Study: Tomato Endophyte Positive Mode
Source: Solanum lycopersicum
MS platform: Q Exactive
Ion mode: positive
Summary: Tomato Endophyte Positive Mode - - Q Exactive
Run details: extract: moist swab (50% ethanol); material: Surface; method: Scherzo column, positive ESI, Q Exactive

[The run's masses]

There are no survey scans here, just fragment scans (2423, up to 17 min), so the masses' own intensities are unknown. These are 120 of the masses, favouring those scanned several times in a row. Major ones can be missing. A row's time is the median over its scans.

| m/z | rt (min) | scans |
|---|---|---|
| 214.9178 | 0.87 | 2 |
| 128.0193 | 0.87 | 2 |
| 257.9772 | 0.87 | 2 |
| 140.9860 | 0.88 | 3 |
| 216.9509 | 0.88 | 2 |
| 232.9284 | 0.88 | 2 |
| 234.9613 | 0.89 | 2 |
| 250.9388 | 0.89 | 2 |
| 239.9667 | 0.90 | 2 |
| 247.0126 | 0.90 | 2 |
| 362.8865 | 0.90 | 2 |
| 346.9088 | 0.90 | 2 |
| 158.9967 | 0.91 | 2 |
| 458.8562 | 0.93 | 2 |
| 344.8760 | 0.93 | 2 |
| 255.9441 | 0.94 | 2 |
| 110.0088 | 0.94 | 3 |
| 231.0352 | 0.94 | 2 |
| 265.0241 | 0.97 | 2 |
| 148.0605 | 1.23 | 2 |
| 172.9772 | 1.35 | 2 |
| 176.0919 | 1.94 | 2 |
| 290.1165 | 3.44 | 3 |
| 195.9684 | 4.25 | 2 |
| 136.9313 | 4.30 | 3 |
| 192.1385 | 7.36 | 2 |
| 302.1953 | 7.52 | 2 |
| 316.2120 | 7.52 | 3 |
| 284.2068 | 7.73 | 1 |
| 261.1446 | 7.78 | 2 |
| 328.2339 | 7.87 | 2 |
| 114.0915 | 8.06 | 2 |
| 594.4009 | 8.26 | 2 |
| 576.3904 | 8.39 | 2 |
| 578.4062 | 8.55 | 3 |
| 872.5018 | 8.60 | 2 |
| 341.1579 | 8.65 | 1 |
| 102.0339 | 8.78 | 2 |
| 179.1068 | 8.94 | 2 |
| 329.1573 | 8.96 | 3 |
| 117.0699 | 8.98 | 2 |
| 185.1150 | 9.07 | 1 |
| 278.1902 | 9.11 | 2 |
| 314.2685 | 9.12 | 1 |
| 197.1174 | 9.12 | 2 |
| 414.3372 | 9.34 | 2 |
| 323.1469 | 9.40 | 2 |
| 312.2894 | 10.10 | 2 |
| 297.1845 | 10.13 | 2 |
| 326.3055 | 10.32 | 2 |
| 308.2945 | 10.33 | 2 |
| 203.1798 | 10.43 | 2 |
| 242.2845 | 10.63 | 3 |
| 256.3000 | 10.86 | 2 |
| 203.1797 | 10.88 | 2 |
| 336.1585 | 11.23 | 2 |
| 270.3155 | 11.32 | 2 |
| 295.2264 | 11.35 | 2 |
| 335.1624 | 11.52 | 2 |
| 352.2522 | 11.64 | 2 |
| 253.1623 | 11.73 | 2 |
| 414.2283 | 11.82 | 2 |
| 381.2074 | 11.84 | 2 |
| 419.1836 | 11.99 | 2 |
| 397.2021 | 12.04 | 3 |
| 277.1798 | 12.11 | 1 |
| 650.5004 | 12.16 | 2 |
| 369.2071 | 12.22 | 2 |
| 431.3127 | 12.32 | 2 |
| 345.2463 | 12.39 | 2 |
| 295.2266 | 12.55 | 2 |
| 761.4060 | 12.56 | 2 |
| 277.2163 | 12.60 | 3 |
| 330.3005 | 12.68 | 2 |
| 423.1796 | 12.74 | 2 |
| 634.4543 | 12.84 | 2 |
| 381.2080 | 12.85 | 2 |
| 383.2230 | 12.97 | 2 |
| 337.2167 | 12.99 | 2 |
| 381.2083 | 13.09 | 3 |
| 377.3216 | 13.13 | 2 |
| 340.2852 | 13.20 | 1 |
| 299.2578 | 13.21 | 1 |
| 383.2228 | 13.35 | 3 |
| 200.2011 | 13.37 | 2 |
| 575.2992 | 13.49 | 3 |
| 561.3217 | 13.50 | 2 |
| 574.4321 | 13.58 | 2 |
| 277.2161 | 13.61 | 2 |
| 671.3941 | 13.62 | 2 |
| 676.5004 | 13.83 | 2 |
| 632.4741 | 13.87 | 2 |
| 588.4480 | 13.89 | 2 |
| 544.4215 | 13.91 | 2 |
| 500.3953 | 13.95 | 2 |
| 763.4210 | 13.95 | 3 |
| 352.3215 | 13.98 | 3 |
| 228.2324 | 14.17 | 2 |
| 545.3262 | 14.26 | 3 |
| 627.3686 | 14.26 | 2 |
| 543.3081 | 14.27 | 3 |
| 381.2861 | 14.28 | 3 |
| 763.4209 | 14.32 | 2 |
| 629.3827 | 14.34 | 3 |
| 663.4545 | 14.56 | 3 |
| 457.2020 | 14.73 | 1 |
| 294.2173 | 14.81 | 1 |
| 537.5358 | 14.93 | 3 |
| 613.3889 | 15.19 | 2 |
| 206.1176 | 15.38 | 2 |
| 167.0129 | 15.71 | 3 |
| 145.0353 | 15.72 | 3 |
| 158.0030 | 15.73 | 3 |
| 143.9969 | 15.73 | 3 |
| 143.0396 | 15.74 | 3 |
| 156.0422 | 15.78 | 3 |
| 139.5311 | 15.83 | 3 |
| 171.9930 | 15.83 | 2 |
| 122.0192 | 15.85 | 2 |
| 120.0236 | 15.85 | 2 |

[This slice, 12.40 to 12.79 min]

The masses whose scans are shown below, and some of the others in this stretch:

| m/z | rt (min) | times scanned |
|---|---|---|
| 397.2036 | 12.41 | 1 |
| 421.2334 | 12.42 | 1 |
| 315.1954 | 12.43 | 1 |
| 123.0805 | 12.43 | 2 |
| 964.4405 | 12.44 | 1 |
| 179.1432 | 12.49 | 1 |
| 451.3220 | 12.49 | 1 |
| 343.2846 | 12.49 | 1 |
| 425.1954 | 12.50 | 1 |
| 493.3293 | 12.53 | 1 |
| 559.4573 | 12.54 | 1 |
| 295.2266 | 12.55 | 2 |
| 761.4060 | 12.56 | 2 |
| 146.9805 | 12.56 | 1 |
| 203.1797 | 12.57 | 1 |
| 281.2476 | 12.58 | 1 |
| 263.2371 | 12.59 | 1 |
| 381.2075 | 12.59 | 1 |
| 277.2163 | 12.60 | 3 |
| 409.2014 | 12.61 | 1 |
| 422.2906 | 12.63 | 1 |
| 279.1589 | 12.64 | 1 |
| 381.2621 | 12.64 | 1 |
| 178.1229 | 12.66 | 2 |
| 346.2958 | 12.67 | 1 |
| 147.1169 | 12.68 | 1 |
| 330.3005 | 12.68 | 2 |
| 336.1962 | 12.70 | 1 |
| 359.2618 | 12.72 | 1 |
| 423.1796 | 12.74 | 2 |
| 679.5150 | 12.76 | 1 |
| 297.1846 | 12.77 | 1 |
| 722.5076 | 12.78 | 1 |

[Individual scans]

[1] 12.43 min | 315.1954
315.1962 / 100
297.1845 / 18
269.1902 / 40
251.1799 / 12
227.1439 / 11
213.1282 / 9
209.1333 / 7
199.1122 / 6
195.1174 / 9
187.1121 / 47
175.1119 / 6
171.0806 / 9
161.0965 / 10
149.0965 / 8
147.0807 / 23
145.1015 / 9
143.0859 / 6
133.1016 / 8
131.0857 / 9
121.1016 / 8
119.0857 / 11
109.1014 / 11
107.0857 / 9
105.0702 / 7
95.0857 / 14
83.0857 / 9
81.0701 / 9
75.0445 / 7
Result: [M+H]+ of C20H26O3; a weak lead is CC(C)c1ccc2c(c1)C(=O)CC1C(C)(C(=O)O)CCCC21C or something close to it. Class: Prenol lipids.
Annotated peaks:
  75.0445 C3H7O2+
  81.0701 C6H9+
  83.0857 C6H11+
  95.0857 C7H11+
  105.0702 C8H9+
  107.0857 C8H11+
  109.1014 C8H13+
  119.0857 C9H11+
  121.1016 C9H13+
  131.0857 C10H11+
  133.1016 C10H13+
  143.0859 C11H11+
  145.1015 C11H13+
  147.0807 C10H11O+
  149.0965 C10H13O+
  161.0965 C11H13O+
  171.0806 C12H11O+
  175.1119 C12H15O+
  187.1121 C13H15O+
  195.1174 C15H15+
  199.1122 C14H15O+
  209.1333 C16H17+
  213.1282 C15H17O+
  227.1439 C16H19O+ (C4H8O2 lost)
  251.1799 C19H23+ (CH2O2 + H2O lost)
  269.1902 C19H25O+ (CH2O2 lost)
  297.1845 C20H25O2+ (H2O lost)
  315.1962 C20H27O3+ (precursor)
Possible structures for C20H26O3 [M+H]+ (probability):
  CC(C)c1ccc2c(c1)C(=O)CC1C(C)(C(=O)O)CCCC21C 46%
  CC(C)c1ccc2c(c1)C(=O)CC1C(C)(OC=O)CCCC21C 8%
  12-Oxograndiflorenic acid, C=C1CC23CCC4C(C)(C(=O)O)CCCC4(C)C2=CC(=O)C1C3 6%
  CC(C)c1ccc2c(c1)CC(=O)C1C(C)(C(=O)O)CCCC21C 5%
  CC(C)c1ccc2c(c1)C(=O)CC1(C)C(C(=O)O)CCCC21C 4%
  not listed 31%

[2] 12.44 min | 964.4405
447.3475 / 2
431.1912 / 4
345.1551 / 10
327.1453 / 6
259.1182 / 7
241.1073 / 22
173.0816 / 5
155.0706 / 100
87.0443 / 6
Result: Likely formula C44H66O22 ([M+NH4]+, ion C44H70NO22+). This ion alone may not settle the call.
Annotated peaks:
  87.0443 C4H7O2+
  155.0706 C8H11O3+
  173.0816 C8H13O4+
  241.1073 C12H17O5+
  259.1182 C12H19O6+
  327.1453 C16H23O7+
  345.1551 C16H25O8+

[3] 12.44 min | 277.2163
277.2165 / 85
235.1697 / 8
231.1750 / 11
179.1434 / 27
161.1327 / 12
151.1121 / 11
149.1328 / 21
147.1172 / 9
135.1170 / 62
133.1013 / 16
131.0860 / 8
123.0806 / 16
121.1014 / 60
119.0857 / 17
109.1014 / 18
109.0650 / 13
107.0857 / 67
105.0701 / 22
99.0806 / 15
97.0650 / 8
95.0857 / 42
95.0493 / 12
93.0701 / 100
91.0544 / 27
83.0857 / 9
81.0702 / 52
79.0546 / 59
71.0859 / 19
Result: Composition C18H29O2+; not identified further.
Annotated peaks:
  71.0859 C5H11+
  79.0546 C6H7+
  81.0702 C6H9+
  83.0857 C6H11+
  91.0544 C7H7+
  93.0701 C7H9+
  95.0493 C6H7O+
  95.0857 C7H11+
  97.0650 C6H9O+
  99.0806 C6H11O+
  105.0701 C8H9+
  107.0857 C8H11+
  109.0650 C7H9O+
  109.1014 C8H13+
  119.0857 C9H11+
  121.1014 C9H13+
  123.0806 C8H11O+
  131.0860 C10H11+
  133.1013 C10H13+
  135.1170 C10H15+
  147.1172 C11H15+
  149.1328 C11H17+
  151.1121 C10H15O+
  161.1327 C12H17+
  179.1434 C12H19O+ (C6H10O lost)
  231.1750 C16H23O+ (C2H6O lost)
  235.1697 C15H23O2+ (C3H6 lost)
  277.2165 C18H29O2+ (precursor)

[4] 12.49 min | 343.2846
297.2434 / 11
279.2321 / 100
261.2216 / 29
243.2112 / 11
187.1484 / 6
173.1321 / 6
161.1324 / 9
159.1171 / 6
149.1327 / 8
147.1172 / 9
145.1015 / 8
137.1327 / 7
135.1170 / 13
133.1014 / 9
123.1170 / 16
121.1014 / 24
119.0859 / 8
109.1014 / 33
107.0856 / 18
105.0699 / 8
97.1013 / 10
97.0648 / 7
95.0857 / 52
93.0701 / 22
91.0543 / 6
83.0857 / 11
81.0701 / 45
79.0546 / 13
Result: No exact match. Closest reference: FA 18:2 ethyl ester ([M+H]+ 309.2788), shifted by +34.0055 (+H2O2). So [M+H]+ of C20H38O4. Suggests two hydroxyls across a double bond. The link is tentative.
Annotated peaks:
  79.0546 C6H7+
  81.0701 C6H9+
  83.0857 C6H11+
  91.0543 C7H7+
  93.0701 C7H9+
  95.0857 C7H11+
  97.0648 C6H9O+
  97.1013 C7H13+
  105.0699 C8H9+
  107.0856 C8H11+
  109.1014 C8H13+
  119.0859 C9H11+
  121.1014 C9H13+
  123.1170 C9H15+
  133.1014 C10H13+
  135.1170 C10H15+
  137.1327 C10H17+
  147.1172 C11H15+
  149.1327 C11H17+
  161.1324 C12H17+
  279.2321 C18H31O2+
  297.2434 C18H33O3+ (C2H6O lost)

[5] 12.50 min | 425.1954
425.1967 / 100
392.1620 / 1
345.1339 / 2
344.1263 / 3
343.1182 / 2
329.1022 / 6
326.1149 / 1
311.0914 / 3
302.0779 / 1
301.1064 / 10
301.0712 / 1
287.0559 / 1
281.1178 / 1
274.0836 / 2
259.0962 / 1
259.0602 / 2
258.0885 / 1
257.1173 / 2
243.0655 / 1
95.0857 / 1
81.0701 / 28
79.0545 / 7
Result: Likely formula C25H28O6 ([M+H]+, ion C25H29O6+).
Annotated peaks:
  79.0545 C6H7+
  81.0701 C6H9+
  243.0655 C14H11O4+
  257.1173 C16H17O3+
  259.0602 C14H11O5+
  301.0712 C16H13O6+
  301.1064 C17H17O5+
  311.0914 C18H15O5+
  329.1022 C18H17O6+ (C7H12 lost)
  343.1182 C19H19O6+ (C6H10 lost)
  345.1339 C19H21O6+ (C6H8 lost)
  425.1967 C25H29O6+ (precursor)

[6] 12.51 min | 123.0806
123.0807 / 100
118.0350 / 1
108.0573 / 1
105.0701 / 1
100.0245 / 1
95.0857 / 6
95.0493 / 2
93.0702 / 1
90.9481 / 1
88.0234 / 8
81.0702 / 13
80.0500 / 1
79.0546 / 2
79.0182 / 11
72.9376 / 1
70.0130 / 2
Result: Likely formula C8H10O ([M+H]+, ion C8H11O+).
Annotated peaks:
  79.0182 C5H3O+ (C3H8 lost)
  79.0546 C6H7+ (C2H4O lost)
  81.0702 C6H9+ (C2H2O lost)
  93.0702 C7H9+ (CH2O lost)
  95.0493 C6H7O+ (C2H4 lost)
  95.0857 C7H11+ (CO lost)
  105.0701 C8H9+ (H2O lost)
  123.0807 C8H11O+ (precursor)
Possible structures for C8H10O [M+H]+ (probability):
  4-Ethylphenol, CCc1ccc(O)cc1 13%
  1-Phenylethanol, CC(O)c1ccccc1 5%
  2-Methylbenzyl alcohol, Cc1ccccc1CO 4%
  2,6-Xylenol, Cc1cccc(C)c1O 3%
  not listed 75%

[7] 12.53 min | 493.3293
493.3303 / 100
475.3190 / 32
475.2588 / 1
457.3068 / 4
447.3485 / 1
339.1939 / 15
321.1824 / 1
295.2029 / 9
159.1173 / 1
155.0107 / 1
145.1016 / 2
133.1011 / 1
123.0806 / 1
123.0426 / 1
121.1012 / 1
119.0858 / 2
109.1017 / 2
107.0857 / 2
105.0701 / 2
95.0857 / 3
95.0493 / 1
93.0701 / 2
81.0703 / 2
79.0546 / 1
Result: Likely formula C30H46O4 ([M+Na]+, ion C30H46NaO4+).
Annotated peaks:
  81.0703 C6H9+
  93.0701 C7H9+
  95.0857 C7H11+
  105.0701 C8H9+
  107.0857 C8H11+
  109.1017 C8H13+
  119.0858 C9H11+
  121.1012 C9H13+
  145.1016 C11H13+
  159.1173 C12H15+
  295.2029 C19H28NaO+
  339.1939 C20H28NaO3+
  475.3190 C30H44NaO3+ (H2O lost)
  493.3303 C30H46NaO4+ (precursor)

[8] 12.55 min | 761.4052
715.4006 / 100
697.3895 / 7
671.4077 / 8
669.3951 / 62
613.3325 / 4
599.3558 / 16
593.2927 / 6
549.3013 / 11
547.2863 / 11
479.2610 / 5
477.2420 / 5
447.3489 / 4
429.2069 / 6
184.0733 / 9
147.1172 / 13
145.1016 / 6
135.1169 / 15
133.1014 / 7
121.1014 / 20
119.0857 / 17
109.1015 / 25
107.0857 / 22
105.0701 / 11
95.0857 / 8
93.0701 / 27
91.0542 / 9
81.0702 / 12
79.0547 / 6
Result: Losses from the precursor: CH2O2 to 715.4006. Fragments with one fitting formula: 147.1172 C11H15+, 145.1016 C11H13+, 135.1169 C10H15+, 133.1014 C10H13+, 121.1014 C9H13+, 119.0857 C9H11+, 109.1015 C8H13+, 107.0857 C8H11+, 105.0701 C8H9+, 95.0857 C7H11+, 93.0701 C7H9+, 91.0542 C7H7+, 81.0702 C6H9+, 79.0547 C6H7+.

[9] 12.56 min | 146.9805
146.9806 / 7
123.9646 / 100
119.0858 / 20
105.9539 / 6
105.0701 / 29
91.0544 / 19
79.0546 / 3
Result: Unassigned.

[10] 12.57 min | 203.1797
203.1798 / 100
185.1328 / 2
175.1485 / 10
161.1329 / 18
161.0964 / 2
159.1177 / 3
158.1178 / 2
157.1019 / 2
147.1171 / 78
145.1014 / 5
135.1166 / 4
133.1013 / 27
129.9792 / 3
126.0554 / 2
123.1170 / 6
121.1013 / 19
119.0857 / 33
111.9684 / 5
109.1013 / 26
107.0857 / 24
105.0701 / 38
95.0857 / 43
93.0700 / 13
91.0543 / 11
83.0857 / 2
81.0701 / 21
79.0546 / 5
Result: Composition C15H23+; not identified further.
Annotated peaks:
  79.0546 C6H7+
  81.0701 C6H9+
  91.0543 C7H7+
  93.0700 C7H9+
  95.0857 C7H11+
  105.0701 C8H9+ (C7H14 lost)
  107.0857 C8H11+ (C7H12 lost)
  109.1013 C8H13+ (C7H10 lost)
  119.0857 C9H11+ (C6H12 lost)
  121.1013 C9H13+ (C6H10 lost)
  123.1170 C9H15+ (C6H8 lost)
  133.1013 C10H13+ (C5H10 lost)
  135.1166 C10H15+ (C5H8 lost)
  145.1014 C11H13+ (C4H10 lost)
  147.1171 C11H15+ (C4H8 lost)
  161.1329 C12H17+ (C3H6 lost)
  175.1485 C13H19+ (C2H4 lost)
  203.1798 C15H23+ (precursor)

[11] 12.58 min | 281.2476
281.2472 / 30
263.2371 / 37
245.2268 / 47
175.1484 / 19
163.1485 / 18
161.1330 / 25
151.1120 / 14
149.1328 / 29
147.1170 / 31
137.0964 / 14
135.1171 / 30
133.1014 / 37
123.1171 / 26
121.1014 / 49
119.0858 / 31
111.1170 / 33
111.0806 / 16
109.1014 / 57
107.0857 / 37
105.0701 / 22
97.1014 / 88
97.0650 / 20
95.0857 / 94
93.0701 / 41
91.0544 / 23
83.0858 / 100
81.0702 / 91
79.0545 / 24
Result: Composition C18H33O2+; not identified further. Class: Fatty Acyls.
Annotated peaks:
  79.0545 C6H7+
  81.0702 C6H9+
  83.0858 C6H11+
  91.0544 C7H7+
  93.0701 C7H9+
  95.0857 C7H11+
  97.0650 C6H9O+
  97.1014 C7H13+
  105.0701 C8H9+
  107.0857 C8H11+
  109.1014 C8H13+
  111.0806 C7H11O+
  111.1170 C8H15+
  119.0858 C9H11+
  121.1014 C9H13+
  123.1171 C9H15+
  133.1014 C10H13+
  135.1171 C10H15+
  137.0964 C9H13O+
  147.1170 C11H15+
  149.1328 C11H17+
  151.1120 C10H15O+
  163.1485 C12H19+
  245.2268 C18H29+ (2 H2O lost)
  263.2371 C18H31O+ (H2O lost)
  281.2472 C18H33O2+ (precursor)

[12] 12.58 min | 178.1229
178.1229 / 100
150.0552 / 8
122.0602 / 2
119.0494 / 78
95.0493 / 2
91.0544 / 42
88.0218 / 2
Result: Composition C11H16NO+; not identified further.
Annotated peaks:
  91.0544 C7H7+ (C4H9NO lost)
  119.0494 C8H7O+ (C3H9N lost)
  178.1229 C11H16NO+ (precursor)
Possible structures for C11H16NO [M]+ (probability):
  [(E)-2-(4-hydroxyphenyl)ethenyl]-trimethylazanium, C[N+](C)(C)C=Cc1ccc(O)cc1 12%
  trimethyl(phenacyl)azanium, C[N+](C)(C)CC(=O)c1ccccc1 10%
  trimethyl-(4-methylbenzoyl)azanium, Cc1ccc(C(=O)[N+](C)(C)C)cc1 6%
  (2-formylphenyl)methyl-trimethylazanium, C[N+](C)(C)Cc1ccccc1C=O 5%
  not listed 67%

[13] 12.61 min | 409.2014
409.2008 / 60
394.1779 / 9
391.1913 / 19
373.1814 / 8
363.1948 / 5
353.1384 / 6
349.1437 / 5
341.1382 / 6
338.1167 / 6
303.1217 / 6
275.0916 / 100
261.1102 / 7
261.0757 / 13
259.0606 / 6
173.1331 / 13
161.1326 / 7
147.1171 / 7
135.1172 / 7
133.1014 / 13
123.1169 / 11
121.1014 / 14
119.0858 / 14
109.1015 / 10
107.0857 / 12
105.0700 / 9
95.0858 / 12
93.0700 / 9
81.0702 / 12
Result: Composition C25H29O5+; not identified further.
Annotated peaks:
  81.0702 C6H9+
  93.0700 C7H9+
  95.0858 C7H11+
  105.0700 C8H9+
  107.0857 C8H11+
  109.1015 C8H13+
  119.0858 C9H11+
  121.1014 C9H13+
  123.1169 C9H15+
  133.1014 C10H13+
  135.1172 C10H15+
  147.1171 C11H15+
  161.1326 C12H17+
  173.1331 C13H17+
  259.0606 C14H11O5+
  261.0757 C14H13O5+
  275.0916 C15H15O5+
  341.1382 C20H21O5+ (C5H8 lost)
  349.1437 C22H21O4+ (C3H8O lost)
  353.1384 C21H21O5+ (C4H8 lost)
  363.1948 C24H27O3+ (CH2O2 lost)
  373.1814 C25H25O3+ (2 H2O lost)
  391.1913 C25H27O4+ (H2O lost)
  409.2008 C25H29O5+ (precursor)

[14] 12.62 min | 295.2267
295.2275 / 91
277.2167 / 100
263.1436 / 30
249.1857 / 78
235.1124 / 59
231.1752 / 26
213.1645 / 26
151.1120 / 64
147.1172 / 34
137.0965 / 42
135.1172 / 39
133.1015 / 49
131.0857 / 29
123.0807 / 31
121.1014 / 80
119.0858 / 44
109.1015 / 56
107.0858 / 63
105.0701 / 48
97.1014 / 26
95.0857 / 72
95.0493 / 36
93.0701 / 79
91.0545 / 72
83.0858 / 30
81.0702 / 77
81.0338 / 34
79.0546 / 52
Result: Composition C18H31O3+; not identified further.
Annotated peaks:
  79.0546 C6H7+
  81.0338 C5H5O+
  81.0702 C6H9+
  83.0858 C6H11+
  91.0545 C7H7+
  93.0701 C7H9+
  95.0493 C6H7O+
  95.0857 C7H11+
  97.1014 C7H13+
  105.0701 C8H9+
  107.0858 C8H11+
  109.1015 C8H13+
  119.0858 C9H11+
  121.1014 C9H13+
  123.0807 C8H11O+
  131.0857 C10H11+
  133.1015 C10H13+
  135.1172 C10H15+
  137.0965 C9H13O+
  147.1172 C11H15+
  151.1120 C10H15O+
  213.1645 C16H21+
  231.1752 C16H23O+
  249.1857 C16H25O2+ (C2H6O lost)
  277.2167 C18H29O2+ (H2O lost)
  295.2275 C18H31O3+ (precursor)

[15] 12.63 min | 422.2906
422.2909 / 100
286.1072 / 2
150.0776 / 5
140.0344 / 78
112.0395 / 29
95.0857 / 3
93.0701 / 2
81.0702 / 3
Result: Likely formula C24H39NO5 ([M+H]+, ion C24H40NO5+).
Annotated peaks:
  112.0395 C5H6NO2+
  140.0344 C6H6NO3+
  422.2909 C24H40NO5+ (precursor)

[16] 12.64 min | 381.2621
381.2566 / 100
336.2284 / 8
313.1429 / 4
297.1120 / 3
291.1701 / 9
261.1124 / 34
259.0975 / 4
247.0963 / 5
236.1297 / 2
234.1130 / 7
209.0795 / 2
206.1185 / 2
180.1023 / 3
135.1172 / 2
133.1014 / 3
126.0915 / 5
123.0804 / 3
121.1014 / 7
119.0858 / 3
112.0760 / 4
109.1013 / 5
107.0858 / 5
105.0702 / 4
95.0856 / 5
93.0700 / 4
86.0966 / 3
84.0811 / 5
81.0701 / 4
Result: Fragments with one fitting formula: 135.1172 C10H15+, 133.1014 C10H13+, 126.0915 C7H12NO+, 121.1014 C9H13+, 119.0858 C9H11+, 112.0760 C6H10NO+, 109.1013 C8H13+, 107.0858 C8H11+, 105.0702 C8H9+, 95.0856 C7H11+, 93.0700 C7H9+, 86.0966 C5H12N+, 84.0811 C5H10N+, 81.0701 C6H9+.

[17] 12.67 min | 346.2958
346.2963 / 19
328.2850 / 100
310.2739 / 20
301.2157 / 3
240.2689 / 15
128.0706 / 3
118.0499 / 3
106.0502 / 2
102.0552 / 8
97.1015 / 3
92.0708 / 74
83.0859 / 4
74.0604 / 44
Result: Likely formula C19H39NO4 ([M+H]+, ion C19H40NO4+).
Annotated peaks:
  74.0604 C3H8NO+
  83.0859 C6H11+
  92.0708 C3H10NO2+
  102.0552 C4H8NO2+
  240.2689 C16H34N+
  310.2739 C19H36NO2+ (2 H2O lost)
  328.2850 C19H38NO3+ (H2O lost)
  346.2963 C19H40NO4+ (precursor)
Possible structures for C19H39NO4 [M+H]+ (probability):
  CCCCCCCCCCCCCCC(O)C(=O)NC(CO)CO (in silico) 14%
  not listed 86%

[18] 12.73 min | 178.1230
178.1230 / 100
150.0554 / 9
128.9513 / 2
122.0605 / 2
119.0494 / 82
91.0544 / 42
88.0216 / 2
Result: Composition C11H16NO+; not identified further.
Annotated peaks:
  91.0544 C7H7+ (C4H9NO lost)
  119.0494 C8H7O+ (C3H9N lost)
  178.1230 C11H16NO+ (precursor)
Possible structures for C11H16NO [M]+ (probability):
  [(E)-2-(4-hydroxyphenyl)ethenyl]-trimethylazanium, C[N+](C)(C)C=Cc1ccc(O)cc1 12%
  trimethyl(phenacyl)azanium, C[N+](C)(C)CC(=O)c1ccccc1 10%
  trimethyl-(4-methylbenzoyl)azanium, Cc1ccc(C(=O)[N+](C)(C)C)cc1 6%
  (2-formylphenyl)methyl-trimethylazanium, C[N+](C)(C)Cc1ccccc1C=O 5%
  not listed 67%

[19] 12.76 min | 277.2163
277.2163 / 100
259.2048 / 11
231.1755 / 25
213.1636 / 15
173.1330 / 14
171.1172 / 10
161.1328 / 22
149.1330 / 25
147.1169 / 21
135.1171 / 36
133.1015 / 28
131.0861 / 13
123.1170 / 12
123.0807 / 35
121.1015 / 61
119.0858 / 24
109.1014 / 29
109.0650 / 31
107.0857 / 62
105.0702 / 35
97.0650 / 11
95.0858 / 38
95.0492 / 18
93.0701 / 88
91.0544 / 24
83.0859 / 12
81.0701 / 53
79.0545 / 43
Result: Composition C18H29O2+; not identified further.
Annotated peaks:
  79.0545 C6H7+
  81.0701 C6H9+
  83.0859 C6H11+
  91.0544 C7H7+
  93.0701 C7H9+
  95.0492 C6H7O+
  95.0858 C7H11+
  97.0650 C6H9O+
  105.0702 C8H9+
  107.0857 C8H11+
  109.0650 C7H9O+
  109.1014 C8H13+
  119.0858 C9H11+
  121.1015 C9H13+
  123.0807 C8H11O+
  123.1170 C9H15+
  131.0861 C10H11+
  133.1015 C10H13+
  135.1171 C10H15+
  147.1169 C11H15+
  149.1330 C11H17+
  161.1328 C12H17+
  173.1330 C13H17+
  213.1636 C16H21+
  231.1755 C16H23O+ (C2H6O lost)
  277.2163 C18H29O2+ (precursor)

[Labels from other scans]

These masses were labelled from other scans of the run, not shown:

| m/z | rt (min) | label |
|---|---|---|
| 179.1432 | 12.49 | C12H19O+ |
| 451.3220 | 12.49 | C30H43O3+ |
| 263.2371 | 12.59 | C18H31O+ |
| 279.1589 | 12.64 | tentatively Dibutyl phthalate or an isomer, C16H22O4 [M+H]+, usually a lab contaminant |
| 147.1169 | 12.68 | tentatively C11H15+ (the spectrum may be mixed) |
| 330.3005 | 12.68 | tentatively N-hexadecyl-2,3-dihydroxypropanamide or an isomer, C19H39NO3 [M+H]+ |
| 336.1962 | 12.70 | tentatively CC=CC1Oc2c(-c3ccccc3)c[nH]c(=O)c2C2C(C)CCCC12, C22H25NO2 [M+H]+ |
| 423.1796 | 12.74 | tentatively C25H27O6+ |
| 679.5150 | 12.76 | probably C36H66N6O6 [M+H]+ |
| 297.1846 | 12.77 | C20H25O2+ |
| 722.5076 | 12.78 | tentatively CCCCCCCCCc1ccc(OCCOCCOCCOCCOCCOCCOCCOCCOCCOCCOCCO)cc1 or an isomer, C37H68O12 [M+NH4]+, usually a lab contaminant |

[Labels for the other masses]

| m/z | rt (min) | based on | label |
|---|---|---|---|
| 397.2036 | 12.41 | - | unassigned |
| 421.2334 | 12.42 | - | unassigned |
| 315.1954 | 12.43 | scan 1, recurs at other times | tentatively CC(C)c1ccc2c(c1)C(=O)CC1C(C)(C(=O)O)CCCC21C or an isomer, C20H26O3 [M+H]+ (perhaps background, or a peak's tail) |
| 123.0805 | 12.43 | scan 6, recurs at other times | probably C8H10O [M+H]+ (perhaps background, or a peak's tail) |
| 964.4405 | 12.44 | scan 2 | probably C44H66O22 [M+NH4]+ |
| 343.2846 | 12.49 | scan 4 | probably C20H38O4 [M+H]+ |
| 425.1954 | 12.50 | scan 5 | probably C25H28O6 [M+H]+ |
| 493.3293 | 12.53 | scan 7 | probably C30H46O4 [M+Na]+ |
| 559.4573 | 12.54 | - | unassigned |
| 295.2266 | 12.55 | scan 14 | C18H31O3+ |
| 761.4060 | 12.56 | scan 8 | unassigned |
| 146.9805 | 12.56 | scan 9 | unassigned |
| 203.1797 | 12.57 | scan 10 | C15H23+ |
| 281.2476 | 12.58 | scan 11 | C18H33O2+ |
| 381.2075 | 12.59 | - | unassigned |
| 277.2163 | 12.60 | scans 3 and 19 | C18H29O2+ |
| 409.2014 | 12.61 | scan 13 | C25H29O5+ |
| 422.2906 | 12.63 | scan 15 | probably C24H39NO5 [M+H]+ |
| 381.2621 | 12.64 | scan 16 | unassigned |
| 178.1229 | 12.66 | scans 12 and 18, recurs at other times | C11H16NO+ (perhaps background, or a peak's tail) |
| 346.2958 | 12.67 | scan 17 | probably C19H39NO4 [M+H]+ |
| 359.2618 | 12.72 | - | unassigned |